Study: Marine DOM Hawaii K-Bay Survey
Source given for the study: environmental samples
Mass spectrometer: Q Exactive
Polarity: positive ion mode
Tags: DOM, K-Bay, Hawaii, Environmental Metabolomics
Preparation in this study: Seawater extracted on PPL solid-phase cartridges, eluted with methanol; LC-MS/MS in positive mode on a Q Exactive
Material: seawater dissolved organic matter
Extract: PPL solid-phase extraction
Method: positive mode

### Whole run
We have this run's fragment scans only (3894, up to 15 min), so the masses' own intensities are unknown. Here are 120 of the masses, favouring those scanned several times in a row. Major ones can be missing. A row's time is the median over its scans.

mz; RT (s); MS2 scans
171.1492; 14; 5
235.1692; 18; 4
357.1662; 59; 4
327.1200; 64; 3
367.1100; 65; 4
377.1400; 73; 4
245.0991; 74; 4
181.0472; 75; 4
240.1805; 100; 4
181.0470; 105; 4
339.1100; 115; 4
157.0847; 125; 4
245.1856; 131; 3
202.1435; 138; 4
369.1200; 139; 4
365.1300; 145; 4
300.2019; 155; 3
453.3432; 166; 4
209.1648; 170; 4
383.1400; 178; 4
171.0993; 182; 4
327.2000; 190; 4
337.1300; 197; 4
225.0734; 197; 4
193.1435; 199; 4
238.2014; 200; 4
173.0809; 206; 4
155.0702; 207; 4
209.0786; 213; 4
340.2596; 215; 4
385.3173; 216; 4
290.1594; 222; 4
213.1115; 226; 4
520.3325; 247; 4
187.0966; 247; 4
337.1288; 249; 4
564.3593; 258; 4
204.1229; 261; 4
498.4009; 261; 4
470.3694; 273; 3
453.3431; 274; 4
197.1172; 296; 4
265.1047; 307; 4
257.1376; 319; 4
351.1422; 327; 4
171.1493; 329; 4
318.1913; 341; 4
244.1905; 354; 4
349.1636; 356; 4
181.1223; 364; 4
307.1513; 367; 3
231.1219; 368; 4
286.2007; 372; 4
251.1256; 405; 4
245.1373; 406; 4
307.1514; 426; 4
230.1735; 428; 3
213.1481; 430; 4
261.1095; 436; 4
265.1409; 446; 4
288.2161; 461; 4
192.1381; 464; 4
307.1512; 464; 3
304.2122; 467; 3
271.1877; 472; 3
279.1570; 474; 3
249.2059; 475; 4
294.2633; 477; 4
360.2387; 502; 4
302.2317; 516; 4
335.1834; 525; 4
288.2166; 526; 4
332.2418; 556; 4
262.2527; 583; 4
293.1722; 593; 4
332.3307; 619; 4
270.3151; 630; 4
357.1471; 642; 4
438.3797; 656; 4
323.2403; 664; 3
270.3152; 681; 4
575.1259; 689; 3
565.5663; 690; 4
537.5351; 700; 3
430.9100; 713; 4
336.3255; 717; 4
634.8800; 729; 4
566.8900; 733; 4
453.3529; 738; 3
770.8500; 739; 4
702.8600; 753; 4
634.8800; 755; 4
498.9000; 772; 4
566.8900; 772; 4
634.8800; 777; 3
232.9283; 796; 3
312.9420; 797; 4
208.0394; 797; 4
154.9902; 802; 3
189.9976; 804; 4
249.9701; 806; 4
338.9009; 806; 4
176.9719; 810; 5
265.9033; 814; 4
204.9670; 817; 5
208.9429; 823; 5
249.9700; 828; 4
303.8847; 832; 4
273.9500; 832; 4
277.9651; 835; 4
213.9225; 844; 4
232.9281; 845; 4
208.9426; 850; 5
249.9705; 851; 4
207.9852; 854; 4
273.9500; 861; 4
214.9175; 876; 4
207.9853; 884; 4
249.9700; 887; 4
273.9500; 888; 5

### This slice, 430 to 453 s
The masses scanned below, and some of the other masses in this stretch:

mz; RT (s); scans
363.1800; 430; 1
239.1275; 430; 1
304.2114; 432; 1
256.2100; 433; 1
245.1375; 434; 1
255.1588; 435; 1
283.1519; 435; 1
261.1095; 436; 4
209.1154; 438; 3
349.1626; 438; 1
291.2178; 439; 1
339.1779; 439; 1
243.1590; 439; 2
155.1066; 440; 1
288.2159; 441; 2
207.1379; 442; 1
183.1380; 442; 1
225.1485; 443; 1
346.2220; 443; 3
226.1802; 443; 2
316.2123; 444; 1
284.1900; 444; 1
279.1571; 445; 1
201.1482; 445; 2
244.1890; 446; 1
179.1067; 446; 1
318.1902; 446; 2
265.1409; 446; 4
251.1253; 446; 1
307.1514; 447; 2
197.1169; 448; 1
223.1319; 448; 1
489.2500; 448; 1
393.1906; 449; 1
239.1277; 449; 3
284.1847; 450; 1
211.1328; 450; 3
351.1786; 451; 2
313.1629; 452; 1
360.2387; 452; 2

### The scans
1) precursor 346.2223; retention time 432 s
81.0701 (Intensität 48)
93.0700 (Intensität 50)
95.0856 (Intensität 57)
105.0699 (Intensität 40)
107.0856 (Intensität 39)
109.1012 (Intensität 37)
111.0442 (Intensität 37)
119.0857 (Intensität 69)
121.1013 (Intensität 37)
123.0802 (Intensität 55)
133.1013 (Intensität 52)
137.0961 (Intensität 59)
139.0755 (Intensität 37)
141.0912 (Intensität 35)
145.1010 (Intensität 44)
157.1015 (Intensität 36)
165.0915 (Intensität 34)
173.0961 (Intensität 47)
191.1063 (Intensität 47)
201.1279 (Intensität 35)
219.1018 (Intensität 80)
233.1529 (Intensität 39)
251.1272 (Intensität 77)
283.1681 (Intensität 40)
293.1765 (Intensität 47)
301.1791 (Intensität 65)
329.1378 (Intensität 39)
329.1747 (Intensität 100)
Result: Ion formula probably C17H32NO6+. This spectrum alone may not be enough to confirm it. Estimated probability 0.53.
Annotated peaks: 81.0701 = C6H9+; 93.0700 = C7H9+; 95.0856 = C7H11+; 105.0699 = C8H9+; 107.0856 = C8H11+; 109.1012 = C8H13+; 111.0442 = C6H7O2+; 119.0857 = C9H11+; 121.1013 = C9H13+; 123.0802 = C8H11O+; 133.1013 = C10H13+; 137.0961 = C9H13O+; 139.0755 = C8H11O2+; 141.0912 = C8H13O2+; 145.1010 = C11H13+; 157.1015 = C12H13+; 165.0915 = C10H13O2+; 173.0961 = C12H13O+; 201.1279 = C14H17O+; 233.1529 = C15H21O2+; 251.1272 = C14H19O4+; 293.1765 = C17H25O4+ (loss of 2 H2O + NH3)

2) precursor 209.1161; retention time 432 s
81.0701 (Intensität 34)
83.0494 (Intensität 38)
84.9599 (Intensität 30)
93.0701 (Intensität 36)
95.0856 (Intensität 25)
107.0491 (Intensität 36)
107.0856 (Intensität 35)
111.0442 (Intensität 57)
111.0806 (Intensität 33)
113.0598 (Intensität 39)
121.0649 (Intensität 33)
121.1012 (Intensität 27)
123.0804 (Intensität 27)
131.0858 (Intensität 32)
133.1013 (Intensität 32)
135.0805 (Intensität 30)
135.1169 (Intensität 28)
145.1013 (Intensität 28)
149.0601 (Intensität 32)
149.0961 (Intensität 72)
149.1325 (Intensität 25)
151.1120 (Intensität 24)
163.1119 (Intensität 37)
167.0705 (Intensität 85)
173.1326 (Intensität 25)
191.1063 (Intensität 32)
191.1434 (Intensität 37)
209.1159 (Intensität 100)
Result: Ion formula probably C12H17O3+. Estimated probability 0.89.
Annotated peaks: 81.0701 = C6H9+; 83.0494 = C5H7O+; 93.0701 = C7H9+; 95.0856 = C7H11+; 107.0491 = C7H7O+; 107.0856 = C8H11+; 111.0442 = C6H7O2+ (loss of C6H10O); 111.0806 = C7H11O+ (loss of C5H6O2); 113.0598 = C6H9O2+ (loss of C6H8O); 121.0649 = C8H9O+ (loss of C4H8O2); 121.1012 = C9H13+ (loss of C3H4O3); 123.0804 = C8H11O+ (loss of C4H6O2); 131.0858 = C10H11+ (loss of C2H6O3); 133.1013 = C10H13+ (loss of C2H4O3); 135.0805 = C9H11O+ (loss of C3H6O2); 135.1169 = C10H15+ (loss of C2H2O3); 145.1013 = C11H13+ (loss of CH2O2 + H2O); 149.0601 = C9H9O2+ (loss of C3H8O); 149.0961 = C10H13O+ (loss of C2H4O2); 151.1120 = C10H15O+ (loss of C2H2O2); 163.1119 = C11H15O+ (loss of CH2O2); 167.0705 = C9H11O3+ (loss of C3H6); 191.1063 = C12H15O2+ (loss of H2O); 209.1159 = C12H17O3+ (precursor)

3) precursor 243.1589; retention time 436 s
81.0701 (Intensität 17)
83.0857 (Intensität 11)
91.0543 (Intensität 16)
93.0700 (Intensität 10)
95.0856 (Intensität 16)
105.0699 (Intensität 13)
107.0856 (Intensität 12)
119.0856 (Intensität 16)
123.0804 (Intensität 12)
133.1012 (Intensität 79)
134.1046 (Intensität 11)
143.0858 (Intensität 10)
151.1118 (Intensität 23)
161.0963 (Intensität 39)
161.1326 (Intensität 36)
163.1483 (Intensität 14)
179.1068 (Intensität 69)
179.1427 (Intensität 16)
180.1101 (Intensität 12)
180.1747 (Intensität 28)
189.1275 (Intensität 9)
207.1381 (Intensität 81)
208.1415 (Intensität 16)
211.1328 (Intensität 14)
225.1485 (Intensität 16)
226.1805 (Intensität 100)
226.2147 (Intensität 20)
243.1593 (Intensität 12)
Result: Ion C13H23O4+, likely [M+H]+ of C13H22O4; structure open. Estimated probability 0.87.
Candidates for C13H22O4 [M+H]+, with the chance of each: dimethyl undec-3-enedioate, COC(=O)CC=CCCCCCCC(=O)OC (0.37); dimethyl 5-methylidenedecanedioate, C=C(CCCCC(=O)OC)CCCC(=O)OC (0.03); other (0.60)
Annotated peaks: 81.0701 = C6H9+; 83.0857 = C6H11+; 91.0543 = C7H7+; 93.0700 = C7H9+; 95.0856 = C7H11+; 105.0699 = C8H9+; 107.0856 = C8H11+; 119.0856 = C9H11+; 123.0804 = C8H11O+; 133.1012 = C10H13+; 143.0858 = C11H11+; 151.1118 = C10H15O+ (loss of C3H8O3); 161.0963 = C11H13O+; 161.1326 = C12H17+; 163.1483 = C12H19+ (loss of CH4O4); 179.1068 = C11H15O2+; 179.1427 = C12H19O+ (loss of CH2O2 + H2O); 189.1275 = C13H17O+ (loss of 3 H2O); 207.1381 = C13H19O2+ (loss of 2 H2O); 211.1328 = C12H19O3+ (loss of CH4O); 225.1485 = C13H21O3+ (loss of H2O); 243.1593 = C13H23O4+ (precursor)

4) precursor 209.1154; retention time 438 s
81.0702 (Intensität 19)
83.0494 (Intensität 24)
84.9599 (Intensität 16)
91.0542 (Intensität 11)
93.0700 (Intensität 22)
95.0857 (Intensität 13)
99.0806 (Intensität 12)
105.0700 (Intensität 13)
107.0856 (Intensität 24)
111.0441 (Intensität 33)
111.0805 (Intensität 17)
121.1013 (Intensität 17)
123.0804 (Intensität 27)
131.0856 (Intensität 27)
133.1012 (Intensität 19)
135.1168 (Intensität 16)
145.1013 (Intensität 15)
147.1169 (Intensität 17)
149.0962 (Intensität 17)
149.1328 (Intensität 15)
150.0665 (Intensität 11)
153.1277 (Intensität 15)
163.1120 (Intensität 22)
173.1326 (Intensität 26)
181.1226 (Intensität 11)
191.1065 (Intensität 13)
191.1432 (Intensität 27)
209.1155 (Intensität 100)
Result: Ion formula probably C10H18NaO3+. This spectrum alone may not be enough to confirm it. Estimated probability 0.72.
Annotated peaks: 81.0702 = C6H9+; 83.0494 = C5H7O+; 91.0542 = C7H7+; 93.0700 = C7H9+; 95.0857 = C7H11+; 99.0806 = C6H11O+; 105.0700 = C8H9+; 107.0856 = C8H11+; 111.0441 = C6H7O2+; 111.0805 = C7H11O+ (loss of C3H7NaO2); 121.1013 = C9H13+; 123.0804 = C8H11O+; 131.0856 = C10H11+; 133.1012 = C10H13+; 135.1168 = C10H15+; 149.0962 = C10H13O+; 209.1155 = C10H18NaO3+ (precursor)

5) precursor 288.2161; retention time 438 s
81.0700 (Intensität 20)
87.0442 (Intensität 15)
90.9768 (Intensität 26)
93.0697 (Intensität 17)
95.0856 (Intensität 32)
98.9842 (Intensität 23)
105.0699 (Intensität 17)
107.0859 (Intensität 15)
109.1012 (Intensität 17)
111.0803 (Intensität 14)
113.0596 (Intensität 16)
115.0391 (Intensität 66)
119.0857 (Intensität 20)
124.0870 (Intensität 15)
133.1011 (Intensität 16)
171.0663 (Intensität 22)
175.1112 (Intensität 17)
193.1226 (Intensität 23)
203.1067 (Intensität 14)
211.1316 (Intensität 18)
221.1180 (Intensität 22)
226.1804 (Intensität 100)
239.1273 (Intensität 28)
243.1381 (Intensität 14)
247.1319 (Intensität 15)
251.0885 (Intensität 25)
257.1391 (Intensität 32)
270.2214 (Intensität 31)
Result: Small ions: 115.0391 C5H7O3+, 109.1012 C8H13+, 95.0856 C7H11+, 87.0442 C4H7O2+, 81.0700 C6H9+. Formula: undetermined. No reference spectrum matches.

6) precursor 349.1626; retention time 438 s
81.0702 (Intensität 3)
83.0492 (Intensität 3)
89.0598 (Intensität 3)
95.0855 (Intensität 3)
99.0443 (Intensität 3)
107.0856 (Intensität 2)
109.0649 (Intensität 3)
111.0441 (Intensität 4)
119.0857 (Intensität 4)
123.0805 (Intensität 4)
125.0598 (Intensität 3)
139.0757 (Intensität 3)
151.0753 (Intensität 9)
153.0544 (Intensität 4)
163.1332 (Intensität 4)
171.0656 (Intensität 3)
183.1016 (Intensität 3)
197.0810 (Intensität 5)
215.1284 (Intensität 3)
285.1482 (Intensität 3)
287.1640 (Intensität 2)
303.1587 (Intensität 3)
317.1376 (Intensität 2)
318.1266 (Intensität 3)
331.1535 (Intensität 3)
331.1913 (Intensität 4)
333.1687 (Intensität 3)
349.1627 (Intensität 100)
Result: Ion formula probably C17H26NaO6+. Estimated probability 0.57.
Annotated peaks: 81.0702 = C6H9+; 83.0492 = C5H7O+; 89.0598 = C4H9O2+; 95.0855 = C7H11+; 99.0443 = C5H7O2+; 107.0856 = C8H11+; 109.0649 = C7H9O+; 111.0441 = C6H7O2+; 119.0857 = C9H11+; 123.0805 = C8H11O+; 125.0598 = C7H9O2+; 139.0757 = C8H11O2+; 151.0753 = C9H11O2+; 153.0544 = C8H9O3+; 163.1332 = C8H19O3+; 171.0656 = C8H11O4+; 183.1016 = C10H15O3+; 197.0810 = C10H13O4+; 215.1284 = C11H19O4+; 303.1587 = C16H24NaO4+ (loss of CH2O2); 317.1376 = C16H22NaO5+ (loss of CH4O); 331.1535 = C17H24NaO5+ (loss of H2O); 349.1627 = C17H26NaO6+ (precursor)

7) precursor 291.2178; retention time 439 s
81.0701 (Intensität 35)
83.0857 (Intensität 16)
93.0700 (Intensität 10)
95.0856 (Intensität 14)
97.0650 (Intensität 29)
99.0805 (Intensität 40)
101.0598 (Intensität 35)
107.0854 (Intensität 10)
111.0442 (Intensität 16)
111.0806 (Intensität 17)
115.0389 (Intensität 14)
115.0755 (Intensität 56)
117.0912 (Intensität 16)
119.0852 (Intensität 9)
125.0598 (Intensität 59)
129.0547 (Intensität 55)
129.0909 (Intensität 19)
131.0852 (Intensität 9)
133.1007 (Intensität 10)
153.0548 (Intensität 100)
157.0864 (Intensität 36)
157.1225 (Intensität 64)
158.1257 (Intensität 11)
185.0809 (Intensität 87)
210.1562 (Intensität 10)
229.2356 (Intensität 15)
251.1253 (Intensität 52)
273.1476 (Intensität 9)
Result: Ion formula probably C15H31O5+. A better scan would help confirm this. Estimated probability 0.72.
Annotated peaks: 81.0701 = C6H9+; 83.0857 = C6H11+; 93.0700 = C7H9+; 95.0856 = C7H11+; 97.0650 = C6H9O+; 99.0805 = C6H11O+; 101.0598 = C5H9O2+; 107.0854 = C8H11+; 111.0442 = C6H7O2+; 111.0806 = C7H11O+; 115.0389 = C5H7O3+; 115.0755 = C6H11O2+; 117.0912 = C6H13O2+; 119.0852 = C9H11+; 125.0598 = C7H9O2+; 129.0547 = C6H9O3+; 129.0909 = C7H13O2+; 131.0852 = C10H11+; 133.1007 = C10H13+; 157.0864 = C8H13O3+; 157.1225 = C9H17O2+

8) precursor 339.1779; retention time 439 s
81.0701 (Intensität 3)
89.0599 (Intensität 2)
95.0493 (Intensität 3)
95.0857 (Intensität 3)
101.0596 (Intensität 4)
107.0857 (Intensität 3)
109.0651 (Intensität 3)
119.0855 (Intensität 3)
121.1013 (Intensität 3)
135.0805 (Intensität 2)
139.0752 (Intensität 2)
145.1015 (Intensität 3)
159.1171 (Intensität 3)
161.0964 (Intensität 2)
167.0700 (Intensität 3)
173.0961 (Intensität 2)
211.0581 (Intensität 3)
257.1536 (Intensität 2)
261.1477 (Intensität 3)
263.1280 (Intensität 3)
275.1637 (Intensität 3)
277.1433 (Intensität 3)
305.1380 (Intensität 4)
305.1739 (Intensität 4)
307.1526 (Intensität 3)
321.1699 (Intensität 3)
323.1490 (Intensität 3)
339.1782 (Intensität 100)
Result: Composition C18H27O6+; not identified further. Another ion of the same compound would help confirm this. Estimated probability 0.93.
Annotated peaks: 81.0701 = C6H9+; 89.0599 = C4H9O2+; 95.0493 = C6H7O+; 95.0857 = C7H11+; 101.0596 = C5H9O2+; 107.0857 = C8H11+; 109.0651 = C7H9O+; 119.0855 = C9H11+; 121.1013 = C9H13+; 135.0805 = C9H11O+; 139.0752 = C8H11O2+; 145.1015 = C11H13+; 159.1171 = C12H15+; 161.0964 = C11H13O+; 167.0700 = C9H11O3+; 173.0961 = C12H13O+; 257.1536 = C17H21O2+; 261.1477 = C16H21O3+ (loss of C2H6O3); 263.1280 = C15H19O4+ (loss of C3H8O2); 275.1637 = C17H23O3+ (loss of CH2O2 + H2O); 277.1433 = C16H21O4+ (loss of C2H6O2); 305.1380 = C17H21O5+; 307.1526 = C17H23O5+ (loss of CH4O); 321.1699 = C18H25O5+ (loss of H2O); 323.1490 = C17H23O6+ (loss of CH4); 339.1782 = C18H27O6+ (precursor)

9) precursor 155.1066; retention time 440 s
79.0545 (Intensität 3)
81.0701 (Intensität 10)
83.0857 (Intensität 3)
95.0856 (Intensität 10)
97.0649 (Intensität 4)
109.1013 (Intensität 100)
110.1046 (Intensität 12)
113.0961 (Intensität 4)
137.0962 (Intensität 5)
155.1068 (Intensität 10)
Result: Composition C9H15O2+; not identified further. Estimated probability 1.00.
Annotated peaks: 81.0701 = C6H9+ (loss of C3H6O2); 95.0856 = C7H11+ (loss of C2H4O2); 109.1013 = C8H13+ (loss of CH2O2); 137.0962 = C9H13O+ (loss of H2O); 155.1068 = C9H15O2+ (precursor)

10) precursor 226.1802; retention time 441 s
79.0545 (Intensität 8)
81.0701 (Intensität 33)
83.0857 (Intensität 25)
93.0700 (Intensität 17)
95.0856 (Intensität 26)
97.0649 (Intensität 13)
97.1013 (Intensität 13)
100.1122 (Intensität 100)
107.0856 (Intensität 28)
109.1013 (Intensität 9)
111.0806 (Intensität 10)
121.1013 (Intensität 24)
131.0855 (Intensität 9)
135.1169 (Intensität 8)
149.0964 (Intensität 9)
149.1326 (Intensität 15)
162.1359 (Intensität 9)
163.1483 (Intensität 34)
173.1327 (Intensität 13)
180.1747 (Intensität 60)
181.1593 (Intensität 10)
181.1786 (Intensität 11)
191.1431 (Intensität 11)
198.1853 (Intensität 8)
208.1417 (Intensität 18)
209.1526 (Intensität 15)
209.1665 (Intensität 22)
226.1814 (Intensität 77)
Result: Composition C13H24NO2+; not identified further. Estimated probability 1.00.
Annotated peaks: 79.0545 = C6H7+; 81.0701 = C6H9+; 83.0857 = C6H11+; 93.0700 = C7H9+; 95.0856 = C7H11+; 97.0649 = C6H9O+; 97.1013 = C7H13+; 100.1122 = C6H14N+; 107.0856 = C8H11+; 109.1013 = C8H13+; 111.0806 = C7H11O+; 121.1013 = C9H13+; 131.0855 = C10H11+; 135.1169 = C10H15+ (loss of C3H9NO2); 149.0964 = C10H13O+; 149.1326 = C11H17+ (loss of C2H7NO2); 163.1483 = C12H19+ (loss of CH5NO2); 173.1327 = C13H17+ (loss of 2 H2O + NH3); 180.1747 = C12H22N+ (loss of CH2O2); 181.1593 = C12H21O+ (loss of CH3NO); 191.1431 = C13H19O+ (loss of H2O + NH3); 198.1853 = C12H24NO+ (loss of CO); 209.1526 = C13H21O2+ (loss of NH3); 226.1814 = C13H24NO2+ (precursor)

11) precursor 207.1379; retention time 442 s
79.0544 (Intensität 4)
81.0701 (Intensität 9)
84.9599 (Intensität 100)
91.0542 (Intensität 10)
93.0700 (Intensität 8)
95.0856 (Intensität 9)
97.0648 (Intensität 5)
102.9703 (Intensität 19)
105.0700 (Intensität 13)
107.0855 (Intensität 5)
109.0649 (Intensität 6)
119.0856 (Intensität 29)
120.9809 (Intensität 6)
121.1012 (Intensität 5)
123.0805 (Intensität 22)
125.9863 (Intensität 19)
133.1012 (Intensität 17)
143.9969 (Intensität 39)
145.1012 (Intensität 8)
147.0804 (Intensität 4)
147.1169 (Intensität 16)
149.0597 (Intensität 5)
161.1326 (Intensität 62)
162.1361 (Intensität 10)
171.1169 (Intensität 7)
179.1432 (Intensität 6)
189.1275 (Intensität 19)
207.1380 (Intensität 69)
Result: Elutes with scan 3, and together they fit one molecule, C13H22O4, as [M+H]+ there and [M+H-2H2O]+ here. The ion is then C13H19O2+.
Annotated peaks: 81.0701 = C6H9+; 91.0542 = C7H7+; 93.0700 = C7H9+; 95.0856 = C7H11+; 97.0648 = C6H9O+; 105.0700 = C8H9+; 107.0855 = C8H11+; 109.0649 = C7H9O+ (loss of C6H10O); 119.0856 = C9H11+ (loss of C4H8O2); 121.1012 = C9H13+ (loss of C4H6O2); 123.0805 = C8H11O+ (loss of C5H8O); 133.1012 = C10H13+ (loss of C3H6O2); 145.1012 = C11H13+ (loss of C2H6O2); 147.1169 = C11H15+ (loss of C2H4O2); 149.0597 = C9H9O2+ (loss of C4H10); 161.1326 = C12H17+ (loss of CH2O2); 171.1169 = C13H15+ (loss of 2 H2O); 179.1432 = C12H19O+ (loss of CO); 189.1275 = C13H17O+ (loss of H2O); 207.1380 = C13H19O2+ (precursor)

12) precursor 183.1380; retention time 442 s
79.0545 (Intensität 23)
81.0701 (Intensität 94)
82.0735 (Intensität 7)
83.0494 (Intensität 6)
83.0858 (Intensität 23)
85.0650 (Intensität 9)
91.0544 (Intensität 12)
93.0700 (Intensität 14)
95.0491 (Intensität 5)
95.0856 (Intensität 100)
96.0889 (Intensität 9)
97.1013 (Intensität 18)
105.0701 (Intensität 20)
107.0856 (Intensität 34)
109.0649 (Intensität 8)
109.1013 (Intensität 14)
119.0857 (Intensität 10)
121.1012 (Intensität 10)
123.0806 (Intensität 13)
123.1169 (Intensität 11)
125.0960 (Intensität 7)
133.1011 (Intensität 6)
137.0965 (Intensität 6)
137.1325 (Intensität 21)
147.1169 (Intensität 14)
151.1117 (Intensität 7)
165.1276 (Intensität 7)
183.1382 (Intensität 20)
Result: Composition C11H19O2+; not identified further. Estimated probability 1.00.
Annotated peaks: 79.0545 = C6H7+; 81.0701 = C6H9+; 83.0494 = C5H7O+; 83.0858 = C6H11+; 85.0650 = C5H9O+ (loss of C6H10O); 91.0544 = C7H7+; 93.0700 = C7H9+ (loss of C4H10O2); 95.0491 = C6H7O+ (loss of C5H12O); 95.0856 = C7H11+ (loss of C4H8O2); 97.1013 = C7H13+ (loss of C4H6O2); 105.0701 = C8H9+; 107.0856 = C8H11+ (loss of C3H8O2); 109.0649 = C7H9O+ (loss of C4H10O); 109.1013 = C8H13+ (loss of C3H6O2); 119.0857 = C9H11+; 121.1012 = C9H13+ (loss of C2H6O2); 123.0806 = C8H11O+ (loss of C3H8O); 123.1169 = C9H15+ (loss of C2H4O2); 125.0960 = C8H13O+ (loss of C3H6O); 133.1011 = C10H13+; 137.0965 = C9H13O+ (loss of C2H6O); 137.1325 = C10H17+ (loss of CH2O2); 147.1169 = C11H15+ (loss of 2 H2O); 151.1117 = C10H15O+ (loss of CH4O); 165.1276 = C11H17O+ (loss of H2O); 183.1382 = C11H19O2+ (precursor)

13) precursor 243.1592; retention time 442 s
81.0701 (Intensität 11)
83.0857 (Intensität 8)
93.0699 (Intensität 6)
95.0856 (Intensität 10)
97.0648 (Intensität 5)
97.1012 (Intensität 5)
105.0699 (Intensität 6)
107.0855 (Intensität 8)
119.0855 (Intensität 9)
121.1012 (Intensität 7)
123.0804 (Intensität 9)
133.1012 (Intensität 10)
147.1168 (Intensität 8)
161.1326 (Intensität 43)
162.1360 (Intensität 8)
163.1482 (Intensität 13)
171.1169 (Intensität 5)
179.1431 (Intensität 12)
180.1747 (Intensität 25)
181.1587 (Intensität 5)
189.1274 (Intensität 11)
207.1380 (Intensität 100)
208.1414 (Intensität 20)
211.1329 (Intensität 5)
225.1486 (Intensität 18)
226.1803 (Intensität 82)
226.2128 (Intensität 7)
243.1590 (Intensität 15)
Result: Ion C13H23O4+, likely [M+H]+ of C13H22O4; structure open. Estimated probability 0.75.
Annotated peaks: 81.0701 = C6H9+; 83.0857 = C6H11+; 93.0699 = C7H9+; 95.0856 = C7H11+; 97.0648 = C6H9O+; 97.1012 = C7H13+; 105.0699 = C8H9+; 107.0855 = C8H11+; 119.0855 = C9H11+; 121.1012 = C9H13+; 123.0804 = C8H11O+; 133.1012 = C10H13+; 147.1168 = C11H15+; 161.1326 = C12H17+; 163.1482 = C12H19+ (loss of CH4O4); 171.1169 = C13H15+; 179.1431 = C12H19O+ (loss of CH2O2 + H2O); 181.1587 = C12H21O+ (loss of CH2O3); 189.1274 = C13H17O+ (loss of 3 H2O); 207.1380 = C13H19O2+ (loss of 2 H2O); 211.1329 = C12H19O3+ (loss of CH4O); 225.1486 = C13H21O3+ (loss of H2O); 243.1590 = C13H23O4+ (precursor)

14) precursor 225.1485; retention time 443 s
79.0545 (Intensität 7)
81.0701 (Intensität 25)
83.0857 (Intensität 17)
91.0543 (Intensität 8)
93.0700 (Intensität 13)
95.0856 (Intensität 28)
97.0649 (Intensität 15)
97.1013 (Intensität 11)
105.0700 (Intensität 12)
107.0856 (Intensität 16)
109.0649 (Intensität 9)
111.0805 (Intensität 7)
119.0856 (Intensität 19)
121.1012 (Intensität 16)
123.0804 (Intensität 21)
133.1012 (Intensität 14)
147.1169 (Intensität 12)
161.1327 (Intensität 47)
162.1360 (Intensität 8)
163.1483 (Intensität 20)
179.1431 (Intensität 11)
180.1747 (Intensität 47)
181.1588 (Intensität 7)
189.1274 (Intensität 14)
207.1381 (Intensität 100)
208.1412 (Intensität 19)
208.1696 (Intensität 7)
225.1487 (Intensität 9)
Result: Composition C13H21O3+; not identified further. Estimated probability 1.00.
Annotated peaks: 79.0545 = C6H7+; 81.0701 = C6H9+; 83.0857 = C6H11+; 91.0543 = C7H7+; 93.0700 = C7H9+; 95.0856 = C7H11+; 97.0649 = C6H9O+; 97.1013 = C7H13+; 105.0700 = C8H9+; 107.0856 = C8H11+; 109.0649 = C7H9O+; 111.0805 = C7H11O+; 119.0856 = C9H11+; 121.1012 = C9H13+; 123.0804 = C8H11O+; 133.1012 = C10H13+ (loss of C3H8O3); 147.1169 = C11H15+ (loss of C2H6O3); 161.1327 = C12H17+ (loss of CH2O2 + H2O); 163.1483 = C12H19+ (loss of CH2O3); 179.1431 = C12H19O+ (loss of CH2O2); 181.1588 = C12H21O+ (loss of CO2); 189.1274 = C13H17O+ (loss of 2 H2O); 207.1381 = C13H19O2+ (loss of H2O); 225.1487 = C13H21O3+ (precursor)

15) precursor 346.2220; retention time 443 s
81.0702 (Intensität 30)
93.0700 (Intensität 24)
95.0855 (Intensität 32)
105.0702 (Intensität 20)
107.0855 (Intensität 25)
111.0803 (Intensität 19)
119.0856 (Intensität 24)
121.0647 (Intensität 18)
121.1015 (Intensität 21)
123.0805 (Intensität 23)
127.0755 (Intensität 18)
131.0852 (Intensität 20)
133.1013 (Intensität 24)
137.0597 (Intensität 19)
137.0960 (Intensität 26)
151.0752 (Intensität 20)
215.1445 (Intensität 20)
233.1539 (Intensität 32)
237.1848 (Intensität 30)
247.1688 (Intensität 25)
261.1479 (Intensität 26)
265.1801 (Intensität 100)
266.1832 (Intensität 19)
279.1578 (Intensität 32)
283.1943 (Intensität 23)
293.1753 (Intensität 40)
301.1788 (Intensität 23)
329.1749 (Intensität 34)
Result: Small ions: 133.1013 C10H13+, 131.0852 C10H11+, 121.1015 C9H13+, 119.0856 C9H11+, 107.0855 C8H11+, 105.0702 C8H9+, 95.0855 C7H11+, 93.0700 C7H9+, 81.0702 C6H9+. Formula: undetermined. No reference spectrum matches.

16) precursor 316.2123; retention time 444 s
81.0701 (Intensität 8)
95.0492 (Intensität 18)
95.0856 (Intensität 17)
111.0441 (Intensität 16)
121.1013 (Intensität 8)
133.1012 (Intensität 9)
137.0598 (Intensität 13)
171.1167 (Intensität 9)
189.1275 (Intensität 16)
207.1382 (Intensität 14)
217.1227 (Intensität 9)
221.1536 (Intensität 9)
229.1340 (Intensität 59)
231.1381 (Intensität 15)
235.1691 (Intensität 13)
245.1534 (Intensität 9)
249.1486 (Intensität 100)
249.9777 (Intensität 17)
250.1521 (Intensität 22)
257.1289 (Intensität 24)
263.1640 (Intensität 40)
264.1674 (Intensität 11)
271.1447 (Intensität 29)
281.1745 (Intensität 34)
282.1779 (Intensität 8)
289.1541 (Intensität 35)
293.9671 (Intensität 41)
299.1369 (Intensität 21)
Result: Ion formula probably C16H30NO5+. Estimated probability 0.81.
Annotated peaks: 81.0701 = C6H9+; 95.0492 = C6H7O+; 95.0856 = C7H11+; 111.0441 = C6H7O2+; 121.1013 = C9H13+; 133.1012 = C10H13+; 137.0598 = C8H9O2+; 171.1167 = C13H15+; 189.1275 = C13H17O+; 207.1382 = C13H19O2+; 217.1227 = C14H17O2+; 221.1536 = C14H21O2+; 235.1691 = C15H23O2+; 245.1534 = C16H21O2+; 249.1486 = C15H21O3+; 263.1640 = C16H23O3+ (loss of 2 H2O + NH3); 281.1745 = C16H25O4+ (loss of H2O + NH3)

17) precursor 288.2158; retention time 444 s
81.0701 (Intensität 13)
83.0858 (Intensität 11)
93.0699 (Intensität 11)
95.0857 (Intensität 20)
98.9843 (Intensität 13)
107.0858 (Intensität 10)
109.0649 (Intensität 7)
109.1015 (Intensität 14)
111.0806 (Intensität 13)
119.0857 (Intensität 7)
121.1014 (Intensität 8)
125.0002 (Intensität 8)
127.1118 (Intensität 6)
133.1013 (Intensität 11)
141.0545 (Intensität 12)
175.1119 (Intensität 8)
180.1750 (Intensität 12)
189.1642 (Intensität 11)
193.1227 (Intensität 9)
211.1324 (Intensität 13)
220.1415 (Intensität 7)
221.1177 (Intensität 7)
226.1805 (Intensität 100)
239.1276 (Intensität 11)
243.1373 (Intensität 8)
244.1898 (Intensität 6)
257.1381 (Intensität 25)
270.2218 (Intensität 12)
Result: Small ions: 109.1015 C8H13+, 95.0857 C7H11+, 83.0858 C6H11+, 81.0701 C6H9+. Candidate ion formulas, none certain: C15H30NO4+ 0.19. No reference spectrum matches.

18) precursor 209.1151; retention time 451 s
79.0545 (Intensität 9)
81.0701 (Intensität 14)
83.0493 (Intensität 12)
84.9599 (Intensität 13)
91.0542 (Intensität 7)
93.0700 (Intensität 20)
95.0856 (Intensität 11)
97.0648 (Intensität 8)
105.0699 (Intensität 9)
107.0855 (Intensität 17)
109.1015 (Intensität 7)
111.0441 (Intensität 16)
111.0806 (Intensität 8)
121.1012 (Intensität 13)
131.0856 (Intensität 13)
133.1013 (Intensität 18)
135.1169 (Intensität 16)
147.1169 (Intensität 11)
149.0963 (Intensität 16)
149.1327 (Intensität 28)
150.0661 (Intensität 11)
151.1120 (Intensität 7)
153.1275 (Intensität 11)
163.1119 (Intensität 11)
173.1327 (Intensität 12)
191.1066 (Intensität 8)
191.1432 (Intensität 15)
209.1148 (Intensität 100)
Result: Ion C10H18NaO3+, likely [M+Na]+ of C10H18O3; structure open. Estimated probability 0.71.
Annotated peaks: 79.0545 = C6H7+; 81.0701 = C6H9+; 83.0493 = C5H7O+; 91.0542 = C7H7+; 93.0700 = C7H9+; 95.0856 = C7H11+; 97.0648 = C6H9O+; 105.0699 = C8H9+; 107.0855 = C8H11+; 109.1015 = C8H13+; 111.0441 = C6H7O2+; 111.0806 = C7H11O+ (loss of C3H7NaO2); 121.1012 = C9H13+; 131.0856 = C10H11+; 133.1013 = C10H13+; 135.1169 = C10H15+; 149.0963 = C10H13O+; 151.1120 = C10H15O+; 209.1148 = C10H18NaO3+ (precursor)

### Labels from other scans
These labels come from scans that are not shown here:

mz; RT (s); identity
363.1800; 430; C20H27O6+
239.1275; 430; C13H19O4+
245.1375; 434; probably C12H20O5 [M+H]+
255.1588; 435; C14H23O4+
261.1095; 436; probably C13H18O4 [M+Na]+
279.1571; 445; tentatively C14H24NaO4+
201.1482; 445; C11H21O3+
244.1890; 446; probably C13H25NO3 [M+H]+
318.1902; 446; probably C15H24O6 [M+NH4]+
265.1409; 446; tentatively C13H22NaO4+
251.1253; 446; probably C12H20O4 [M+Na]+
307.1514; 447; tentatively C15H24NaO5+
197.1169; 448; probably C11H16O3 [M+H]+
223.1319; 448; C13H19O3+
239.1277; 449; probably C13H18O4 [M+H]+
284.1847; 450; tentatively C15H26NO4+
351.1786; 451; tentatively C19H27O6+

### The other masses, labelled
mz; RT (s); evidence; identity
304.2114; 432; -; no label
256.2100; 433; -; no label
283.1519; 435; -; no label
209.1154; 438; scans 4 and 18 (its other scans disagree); probably C10H18O3 [M+Na]+
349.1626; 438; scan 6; tentatively C17H26NaO6+
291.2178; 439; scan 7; tentatively C15H31O5+
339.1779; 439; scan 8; probably C18H27O6+
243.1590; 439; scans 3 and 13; probably C13H22O4 [M+H]+
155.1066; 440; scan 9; C9H15O2+
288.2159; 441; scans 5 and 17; no label
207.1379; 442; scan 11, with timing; probably [M+H-2H2O]+ of the molecule that gives 243.1590 (C13H22O4)
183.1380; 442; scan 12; C11H19O2+
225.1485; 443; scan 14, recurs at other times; C13H21O3+ (perhaps background, or a peak's tail)
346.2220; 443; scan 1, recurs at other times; tentatively C17H32NO6+ (perhaps background, or a peak's tail)
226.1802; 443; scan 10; C13H24NO2+
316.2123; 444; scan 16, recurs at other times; tentatively C16H30NO5+ (perhaps background, or a peak's tail)
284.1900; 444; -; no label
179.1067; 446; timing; probably [M+H-H2O]+ of the molecule that gives 197.1169 (C11H16O3)
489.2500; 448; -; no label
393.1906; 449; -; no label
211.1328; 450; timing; probably [M+H-H2O]+ of the molecule that gives 251.1253 (C12H20O4)
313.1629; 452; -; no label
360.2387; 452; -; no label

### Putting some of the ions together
- At 439 s, 2 masses probably come from one molecule, C13H22O4: 243.1590 [M+H]+ and 207.1379 [M+H-2H2O]+.
- At 446 s, 2 masses probably come from one molecule, C12H20O4: 251.1253 [M+Na]+ and 211.1328 [M+H-H2O]+.
- At 448 s, 2 masses probably come from one molecule, C11H16O3: 197.1169 [M+H]+ and 179.1067 [M+H-H2O]+.